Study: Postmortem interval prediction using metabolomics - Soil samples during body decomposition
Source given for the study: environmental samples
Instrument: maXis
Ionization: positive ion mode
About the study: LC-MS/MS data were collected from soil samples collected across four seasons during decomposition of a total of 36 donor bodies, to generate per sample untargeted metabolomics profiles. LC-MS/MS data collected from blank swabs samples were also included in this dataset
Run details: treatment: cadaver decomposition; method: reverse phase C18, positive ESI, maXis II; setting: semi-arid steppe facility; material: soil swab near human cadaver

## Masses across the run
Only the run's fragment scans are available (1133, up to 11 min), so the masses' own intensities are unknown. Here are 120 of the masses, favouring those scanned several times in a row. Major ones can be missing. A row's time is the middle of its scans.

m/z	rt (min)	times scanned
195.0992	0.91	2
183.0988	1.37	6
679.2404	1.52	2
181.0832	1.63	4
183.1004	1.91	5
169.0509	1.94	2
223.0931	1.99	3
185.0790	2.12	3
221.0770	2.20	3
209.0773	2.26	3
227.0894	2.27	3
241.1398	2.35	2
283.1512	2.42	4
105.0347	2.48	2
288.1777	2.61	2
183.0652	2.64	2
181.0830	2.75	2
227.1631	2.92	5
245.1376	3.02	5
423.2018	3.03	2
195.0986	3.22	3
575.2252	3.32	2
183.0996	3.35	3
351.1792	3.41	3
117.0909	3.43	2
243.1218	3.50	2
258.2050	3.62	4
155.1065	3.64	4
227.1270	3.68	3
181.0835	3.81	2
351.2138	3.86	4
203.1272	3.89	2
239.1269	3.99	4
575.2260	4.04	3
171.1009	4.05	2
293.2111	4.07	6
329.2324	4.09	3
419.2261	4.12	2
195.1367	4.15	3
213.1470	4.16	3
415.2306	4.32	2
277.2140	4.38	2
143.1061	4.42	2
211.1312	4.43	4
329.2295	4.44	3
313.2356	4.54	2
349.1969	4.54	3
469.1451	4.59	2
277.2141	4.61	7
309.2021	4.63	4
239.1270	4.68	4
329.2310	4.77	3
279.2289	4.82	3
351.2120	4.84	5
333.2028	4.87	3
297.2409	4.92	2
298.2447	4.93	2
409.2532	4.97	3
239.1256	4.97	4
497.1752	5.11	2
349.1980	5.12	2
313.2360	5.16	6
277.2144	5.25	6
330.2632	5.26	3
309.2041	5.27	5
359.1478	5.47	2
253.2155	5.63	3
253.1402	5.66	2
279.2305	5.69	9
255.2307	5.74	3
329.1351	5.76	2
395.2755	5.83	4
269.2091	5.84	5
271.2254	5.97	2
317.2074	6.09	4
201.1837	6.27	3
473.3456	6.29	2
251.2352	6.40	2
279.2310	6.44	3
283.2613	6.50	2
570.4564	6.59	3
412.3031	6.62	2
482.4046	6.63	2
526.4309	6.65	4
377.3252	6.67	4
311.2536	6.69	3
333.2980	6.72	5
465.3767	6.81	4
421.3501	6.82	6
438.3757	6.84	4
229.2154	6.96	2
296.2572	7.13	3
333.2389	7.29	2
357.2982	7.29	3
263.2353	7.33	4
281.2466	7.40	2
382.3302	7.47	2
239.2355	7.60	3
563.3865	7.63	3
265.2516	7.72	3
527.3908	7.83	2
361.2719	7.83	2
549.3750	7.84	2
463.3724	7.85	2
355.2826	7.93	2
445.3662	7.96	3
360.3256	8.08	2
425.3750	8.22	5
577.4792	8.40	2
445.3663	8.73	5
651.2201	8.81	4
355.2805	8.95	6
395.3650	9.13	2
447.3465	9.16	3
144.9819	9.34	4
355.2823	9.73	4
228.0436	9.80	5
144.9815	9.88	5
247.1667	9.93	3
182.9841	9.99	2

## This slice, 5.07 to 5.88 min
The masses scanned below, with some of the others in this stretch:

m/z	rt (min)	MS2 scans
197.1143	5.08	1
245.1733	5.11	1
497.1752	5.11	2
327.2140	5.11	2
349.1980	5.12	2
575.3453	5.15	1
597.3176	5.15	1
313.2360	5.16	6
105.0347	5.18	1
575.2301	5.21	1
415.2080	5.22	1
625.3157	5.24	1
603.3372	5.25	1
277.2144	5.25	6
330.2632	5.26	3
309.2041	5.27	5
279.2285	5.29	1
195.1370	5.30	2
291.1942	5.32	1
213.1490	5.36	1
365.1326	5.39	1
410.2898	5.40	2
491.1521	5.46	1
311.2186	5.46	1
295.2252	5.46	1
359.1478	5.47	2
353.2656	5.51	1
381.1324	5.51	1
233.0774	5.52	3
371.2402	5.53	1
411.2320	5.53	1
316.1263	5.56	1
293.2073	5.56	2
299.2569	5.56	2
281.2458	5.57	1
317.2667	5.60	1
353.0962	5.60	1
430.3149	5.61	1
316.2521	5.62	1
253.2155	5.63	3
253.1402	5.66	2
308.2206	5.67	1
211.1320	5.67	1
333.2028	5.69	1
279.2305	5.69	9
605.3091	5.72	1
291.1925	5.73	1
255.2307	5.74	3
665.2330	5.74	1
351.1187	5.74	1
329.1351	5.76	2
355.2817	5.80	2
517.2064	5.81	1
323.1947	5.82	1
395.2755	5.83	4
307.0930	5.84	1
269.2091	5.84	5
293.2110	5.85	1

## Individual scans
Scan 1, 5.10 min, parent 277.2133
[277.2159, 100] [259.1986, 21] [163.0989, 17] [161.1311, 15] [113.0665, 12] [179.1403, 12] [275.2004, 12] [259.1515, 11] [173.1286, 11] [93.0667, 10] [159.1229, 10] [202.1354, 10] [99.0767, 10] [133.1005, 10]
Ion formula probably C18H29O2+. This scan alone may not settle the call.

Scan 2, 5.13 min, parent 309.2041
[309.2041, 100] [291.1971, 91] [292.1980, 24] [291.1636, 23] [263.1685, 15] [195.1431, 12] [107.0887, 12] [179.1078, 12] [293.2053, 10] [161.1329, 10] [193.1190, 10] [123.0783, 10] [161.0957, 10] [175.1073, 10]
Ion formula probably C18H29O4+.

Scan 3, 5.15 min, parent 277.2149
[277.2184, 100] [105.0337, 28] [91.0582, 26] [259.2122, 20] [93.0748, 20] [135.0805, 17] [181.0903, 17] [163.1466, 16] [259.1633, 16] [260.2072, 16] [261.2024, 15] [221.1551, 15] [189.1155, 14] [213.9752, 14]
Ion formula probably C18H29O2+.

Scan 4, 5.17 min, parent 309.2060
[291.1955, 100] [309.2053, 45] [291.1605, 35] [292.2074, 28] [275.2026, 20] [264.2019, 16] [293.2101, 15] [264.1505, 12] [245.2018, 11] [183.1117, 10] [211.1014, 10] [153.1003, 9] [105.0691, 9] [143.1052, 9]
Ion formula probably C18H29O4+. This scan alone may not settle the call.

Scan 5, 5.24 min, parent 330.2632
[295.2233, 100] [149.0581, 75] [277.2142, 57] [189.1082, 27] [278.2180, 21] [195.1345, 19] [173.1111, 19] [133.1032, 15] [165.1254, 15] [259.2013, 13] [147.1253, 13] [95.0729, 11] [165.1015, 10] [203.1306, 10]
Ion formula probably C18H36NO4+. Confidence 0.58.
Peaks: 295.2233 C18H31O3+; 277.2142 C18H29O2+; 165.1254 C11H17O+; 149.0581 C9H9O2+

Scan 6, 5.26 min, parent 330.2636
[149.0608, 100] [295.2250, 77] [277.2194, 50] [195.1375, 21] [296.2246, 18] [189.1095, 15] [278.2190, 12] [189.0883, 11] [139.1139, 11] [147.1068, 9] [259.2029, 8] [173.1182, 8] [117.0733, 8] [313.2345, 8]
Ion formula probably C18H36NO4+. Confidence 0.85.
Peaks: 313.2345 C18H33O4+; 296.2246 C17H30NO3+; 295.2250 C18H31O3+; 277.2194 C18H29O2+; 259.2029 C18H27O+; 173.1182 C9H17O3+; 149.0608 C9H9O2+

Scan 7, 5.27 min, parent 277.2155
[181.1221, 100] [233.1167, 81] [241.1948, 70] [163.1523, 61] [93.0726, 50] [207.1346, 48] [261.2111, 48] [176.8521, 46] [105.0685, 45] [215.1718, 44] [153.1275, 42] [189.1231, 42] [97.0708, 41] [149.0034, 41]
Neutral losses: 2 H2O to 241.1948.

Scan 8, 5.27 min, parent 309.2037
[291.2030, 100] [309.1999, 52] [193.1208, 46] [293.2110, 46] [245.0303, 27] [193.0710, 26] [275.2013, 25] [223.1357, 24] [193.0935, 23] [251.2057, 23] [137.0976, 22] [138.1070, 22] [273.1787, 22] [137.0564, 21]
Unassigned.

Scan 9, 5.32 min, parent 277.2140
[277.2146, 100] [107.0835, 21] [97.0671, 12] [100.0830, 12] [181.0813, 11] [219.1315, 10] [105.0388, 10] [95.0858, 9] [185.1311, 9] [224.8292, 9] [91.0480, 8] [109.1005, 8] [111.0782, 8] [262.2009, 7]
Ion formula probably C18H29O2+. This scan alone may not settle the call.

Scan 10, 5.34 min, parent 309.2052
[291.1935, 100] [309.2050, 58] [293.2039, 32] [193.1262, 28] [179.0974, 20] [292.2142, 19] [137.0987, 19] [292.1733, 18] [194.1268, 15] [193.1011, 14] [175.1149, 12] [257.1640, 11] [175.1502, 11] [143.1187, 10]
Ion formula probably C18H29O4+. This scan alone may not settle the call.

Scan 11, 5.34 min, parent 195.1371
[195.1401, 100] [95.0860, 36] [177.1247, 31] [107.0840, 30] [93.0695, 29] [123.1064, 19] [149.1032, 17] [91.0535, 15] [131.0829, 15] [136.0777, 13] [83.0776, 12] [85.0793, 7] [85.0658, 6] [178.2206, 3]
Ion formula probably C12H19O2+. Confidence 0.79.
Peaks: 195.1401 precursor; 107.0840 C8H11+; 95.0860 C7H11+; 93.0695 C7H9+; 91.0535 C7H7+; 85.0658 C5H9O+
Possible structures for C12H18O2 [M+H]+ (probability): 6,10-dimethyl-3-methylidene-1-oxaspiro[4.5]decan-2-one, C=C1CC2(OC1=O)C(C)CCCC2C: 0.17; Myrtenyl acetate, CC(=O)OCC1=CCC2CC1C2(C)C: 0.11; 13-oxadispiro[4.0.66.15]tridecan-1-one, O=C1CCCC12OC21CCCCCC1: 0.08; something else: 0.64

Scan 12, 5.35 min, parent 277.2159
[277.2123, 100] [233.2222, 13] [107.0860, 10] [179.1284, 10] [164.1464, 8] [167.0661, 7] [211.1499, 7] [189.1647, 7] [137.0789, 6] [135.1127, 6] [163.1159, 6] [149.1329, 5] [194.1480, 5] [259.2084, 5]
Small ions: 149.1329 C11H17+.

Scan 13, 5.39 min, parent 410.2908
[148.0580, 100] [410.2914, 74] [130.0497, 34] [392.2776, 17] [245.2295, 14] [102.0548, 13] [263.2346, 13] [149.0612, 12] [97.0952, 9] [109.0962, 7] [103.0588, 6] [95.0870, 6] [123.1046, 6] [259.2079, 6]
Ion formula C23H40NO5+; adduct and structure open. This scan alone may not settle the call.

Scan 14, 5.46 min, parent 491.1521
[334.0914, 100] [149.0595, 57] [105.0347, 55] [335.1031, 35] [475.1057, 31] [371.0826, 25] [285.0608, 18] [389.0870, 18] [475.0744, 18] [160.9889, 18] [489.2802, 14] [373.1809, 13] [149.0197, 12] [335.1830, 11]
Ion formula probably C24H27O11+. Confidence 0.54.
Peaks: 389.0870 C19H17O9+; 285.0608 C12H13O8+; 149.0595 C9H9O2+; 105.0347 C7H5O+

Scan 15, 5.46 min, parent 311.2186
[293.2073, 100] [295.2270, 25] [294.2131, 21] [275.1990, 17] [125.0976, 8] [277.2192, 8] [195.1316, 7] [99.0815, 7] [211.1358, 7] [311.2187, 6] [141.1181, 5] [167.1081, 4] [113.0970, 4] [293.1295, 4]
Ion formula C18H31O4+; adduct and structure open. This scan alone may not settle the call.

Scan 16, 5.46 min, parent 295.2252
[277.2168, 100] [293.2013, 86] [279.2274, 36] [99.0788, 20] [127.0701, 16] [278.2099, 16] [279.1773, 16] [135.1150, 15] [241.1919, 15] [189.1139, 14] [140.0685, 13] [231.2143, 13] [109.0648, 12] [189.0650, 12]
Neutral losses: H2O to 277.2168, 3 H2O to 241.1919.

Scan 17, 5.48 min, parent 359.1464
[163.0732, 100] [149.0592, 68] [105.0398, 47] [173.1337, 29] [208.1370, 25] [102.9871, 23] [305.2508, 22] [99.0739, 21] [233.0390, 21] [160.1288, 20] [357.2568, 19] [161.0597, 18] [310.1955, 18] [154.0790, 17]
Ion formula probably C20H23O6+. This scan alone may not settle the call. Some main peaks are unassigned, so the spectrum may be mixed.

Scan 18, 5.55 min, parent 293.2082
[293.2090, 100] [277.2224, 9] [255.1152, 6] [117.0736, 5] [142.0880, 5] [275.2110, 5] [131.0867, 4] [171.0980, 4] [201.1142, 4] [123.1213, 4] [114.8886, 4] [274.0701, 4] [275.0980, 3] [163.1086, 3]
Ion formula probably C18H29O3+. This scan alone may not settle the call.

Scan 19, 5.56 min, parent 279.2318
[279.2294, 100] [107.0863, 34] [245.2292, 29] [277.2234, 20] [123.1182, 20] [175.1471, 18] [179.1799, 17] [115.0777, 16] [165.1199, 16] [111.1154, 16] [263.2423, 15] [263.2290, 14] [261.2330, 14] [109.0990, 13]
Ion formula probably C18H31O2+.

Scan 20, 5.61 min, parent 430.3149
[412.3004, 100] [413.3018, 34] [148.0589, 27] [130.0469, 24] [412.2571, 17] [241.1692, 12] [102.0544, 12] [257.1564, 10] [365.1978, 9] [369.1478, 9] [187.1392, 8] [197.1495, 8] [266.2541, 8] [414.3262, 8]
Ion formula C23H44NO6+; adduct and structure open. This scan alone may not settle the call.

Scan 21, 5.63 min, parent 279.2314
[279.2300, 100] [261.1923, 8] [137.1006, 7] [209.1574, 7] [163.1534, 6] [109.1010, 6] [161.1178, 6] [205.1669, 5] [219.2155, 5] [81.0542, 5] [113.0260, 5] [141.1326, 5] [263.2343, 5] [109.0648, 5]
Ion formula probably C18H31O2+. This scan alone may not settle the call.

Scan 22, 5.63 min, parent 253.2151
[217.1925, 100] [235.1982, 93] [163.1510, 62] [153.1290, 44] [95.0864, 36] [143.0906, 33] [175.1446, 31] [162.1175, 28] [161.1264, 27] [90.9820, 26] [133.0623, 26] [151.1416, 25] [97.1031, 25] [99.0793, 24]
Small ions: 153.1290 C10H17O+, 97.1031 C7H13+, 95.0864 C7H11+.

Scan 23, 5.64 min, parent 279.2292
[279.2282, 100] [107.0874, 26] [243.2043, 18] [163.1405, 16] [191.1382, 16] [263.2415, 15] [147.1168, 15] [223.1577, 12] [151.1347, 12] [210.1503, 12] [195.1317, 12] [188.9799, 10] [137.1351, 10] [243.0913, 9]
Ion formula probably C18H31O2+. This scan alone may not settle the call.

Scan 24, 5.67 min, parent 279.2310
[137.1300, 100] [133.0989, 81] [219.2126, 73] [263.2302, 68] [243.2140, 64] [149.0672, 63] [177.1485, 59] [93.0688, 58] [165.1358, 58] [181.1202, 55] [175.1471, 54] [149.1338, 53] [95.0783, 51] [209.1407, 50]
Neutral losses: C2H4O2 to 219.2126. Small ions: 149.1338 C11H17+.

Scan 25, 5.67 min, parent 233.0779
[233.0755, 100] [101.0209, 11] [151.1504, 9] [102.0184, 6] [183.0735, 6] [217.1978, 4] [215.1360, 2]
Ion formula probably C11H14NaO4+. This scan alone may not settle the call.

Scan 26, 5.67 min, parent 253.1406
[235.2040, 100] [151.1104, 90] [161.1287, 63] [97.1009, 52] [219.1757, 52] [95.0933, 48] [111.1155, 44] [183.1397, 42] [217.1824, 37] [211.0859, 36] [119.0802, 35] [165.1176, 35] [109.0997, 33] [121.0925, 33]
Small ions: 111.1155 C8H15+, 97.1009 C7H13+.

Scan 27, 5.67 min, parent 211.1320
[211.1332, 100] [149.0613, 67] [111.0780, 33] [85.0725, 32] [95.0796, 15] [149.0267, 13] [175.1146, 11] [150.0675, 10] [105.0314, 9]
Ion formula probably C12H19O3+. This scan alone may not settle the call.

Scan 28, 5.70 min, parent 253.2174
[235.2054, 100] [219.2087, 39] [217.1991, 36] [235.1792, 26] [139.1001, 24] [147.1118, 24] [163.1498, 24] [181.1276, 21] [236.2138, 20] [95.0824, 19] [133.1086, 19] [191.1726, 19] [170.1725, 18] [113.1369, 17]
Ion formula probably C16H29O2+. Some main peaks are unassigned, so the spectrum may be mixed.

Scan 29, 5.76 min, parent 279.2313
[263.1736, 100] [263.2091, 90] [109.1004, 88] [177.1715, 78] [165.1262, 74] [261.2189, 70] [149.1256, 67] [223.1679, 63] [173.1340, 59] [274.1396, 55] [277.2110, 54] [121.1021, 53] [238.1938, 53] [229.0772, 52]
Neutral losses: C4H8 to 223.1679. Small ions: 121.1021 C9H13+.

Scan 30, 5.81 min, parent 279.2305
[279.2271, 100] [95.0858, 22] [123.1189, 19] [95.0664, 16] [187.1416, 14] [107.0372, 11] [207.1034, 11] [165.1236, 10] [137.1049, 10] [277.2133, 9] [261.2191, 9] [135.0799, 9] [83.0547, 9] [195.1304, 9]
Neutral losses: H2O to 261.2191.

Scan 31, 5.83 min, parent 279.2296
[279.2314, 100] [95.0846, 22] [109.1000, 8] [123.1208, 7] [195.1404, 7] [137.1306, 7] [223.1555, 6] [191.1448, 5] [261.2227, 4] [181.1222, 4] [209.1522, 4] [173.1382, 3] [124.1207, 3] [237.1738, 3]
Ion formula probably C18H31O2+.

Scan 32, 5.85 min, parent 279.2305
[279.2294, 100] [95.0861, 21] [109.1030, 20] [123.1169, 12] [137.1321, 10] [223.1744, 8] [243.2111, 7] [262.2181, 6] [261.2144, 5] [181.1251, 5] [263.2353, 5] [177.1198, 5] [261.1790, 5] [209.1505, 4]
Ion formula C18H31O2+; adduct and structure open.

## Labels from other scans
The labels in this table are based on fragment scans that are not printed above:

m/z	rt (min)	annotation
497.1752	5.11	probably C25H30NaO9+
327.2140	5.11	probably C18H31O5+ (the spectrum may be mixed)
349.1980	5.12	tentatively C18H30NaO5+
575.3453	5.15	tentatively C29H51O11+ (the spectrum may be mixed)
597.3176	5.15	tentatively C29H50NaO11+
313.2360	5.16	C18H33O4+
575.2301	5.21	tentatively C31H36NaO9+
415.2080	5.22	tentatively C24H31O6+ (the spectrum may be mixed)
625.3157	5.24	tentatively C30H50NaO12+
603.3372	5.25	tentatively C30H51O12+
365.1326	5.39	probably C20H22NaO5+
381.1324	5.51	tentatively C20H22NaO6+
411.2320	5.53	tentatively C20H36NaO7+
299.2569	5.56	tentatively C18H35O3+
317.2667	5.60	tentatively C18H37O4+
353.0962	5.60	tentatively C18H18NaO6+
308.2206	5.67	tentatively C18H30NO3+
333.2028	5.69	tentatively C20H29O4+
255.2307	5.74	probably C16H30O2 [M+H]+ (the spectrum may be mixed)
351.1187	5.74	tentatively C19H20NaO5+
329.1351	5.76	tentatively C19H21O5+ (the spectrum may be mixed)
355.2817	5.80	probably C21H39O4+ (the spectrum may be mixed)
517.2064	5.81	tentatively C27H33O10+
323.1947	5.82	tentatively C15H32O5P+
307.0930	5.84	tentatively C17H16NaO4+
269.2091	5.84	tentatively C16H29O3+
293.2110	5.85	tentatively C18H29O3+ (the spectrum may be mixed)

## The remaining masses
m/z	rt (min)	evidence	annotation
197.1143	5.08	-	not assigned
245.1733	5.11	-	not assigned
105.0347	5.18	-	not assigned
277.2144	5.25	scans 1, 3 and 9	tentatively C18H29O2+
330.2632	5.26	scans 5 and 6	tentatively C18H36NO4+
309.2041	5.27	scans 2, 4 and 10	tentatively C18H29O4+
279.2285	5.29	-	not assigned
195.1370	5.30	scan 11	tentatively C12H19O2+
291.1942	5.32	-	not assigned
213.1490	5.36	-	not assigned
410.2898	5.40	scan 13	probably C23H40NO5+
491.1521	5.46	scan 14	tentatively C24H27O11+
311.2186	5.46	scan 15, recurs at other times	probably C18H31O4+ (perhaps background, or a peak's tail)
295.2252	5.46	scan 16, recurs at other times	not assigned (perhaps background, or a peak's tail)
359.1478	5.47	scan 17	tentatively C20H23O6+ (the spectrum may be mixed)
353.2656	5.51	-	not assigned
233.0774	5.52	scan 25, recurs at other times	tentatively C11H14NaO4+ (perhaps background, or a peak's tail)
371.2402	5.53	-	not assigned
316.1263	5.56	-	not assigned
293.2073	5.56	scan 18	tentatively C18H29O3+
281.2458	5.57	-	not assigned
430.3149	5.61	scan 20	probably C23H44NO6+
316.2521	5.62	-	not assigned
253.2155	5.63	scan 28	tentatively C16H29O2+ (the spectrum may be mixed)
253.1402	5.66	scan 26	not assigned
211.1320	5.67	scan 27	tentatively C12H19O3+
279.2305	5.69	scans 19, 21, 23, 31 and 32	tentatively C18H31O2+
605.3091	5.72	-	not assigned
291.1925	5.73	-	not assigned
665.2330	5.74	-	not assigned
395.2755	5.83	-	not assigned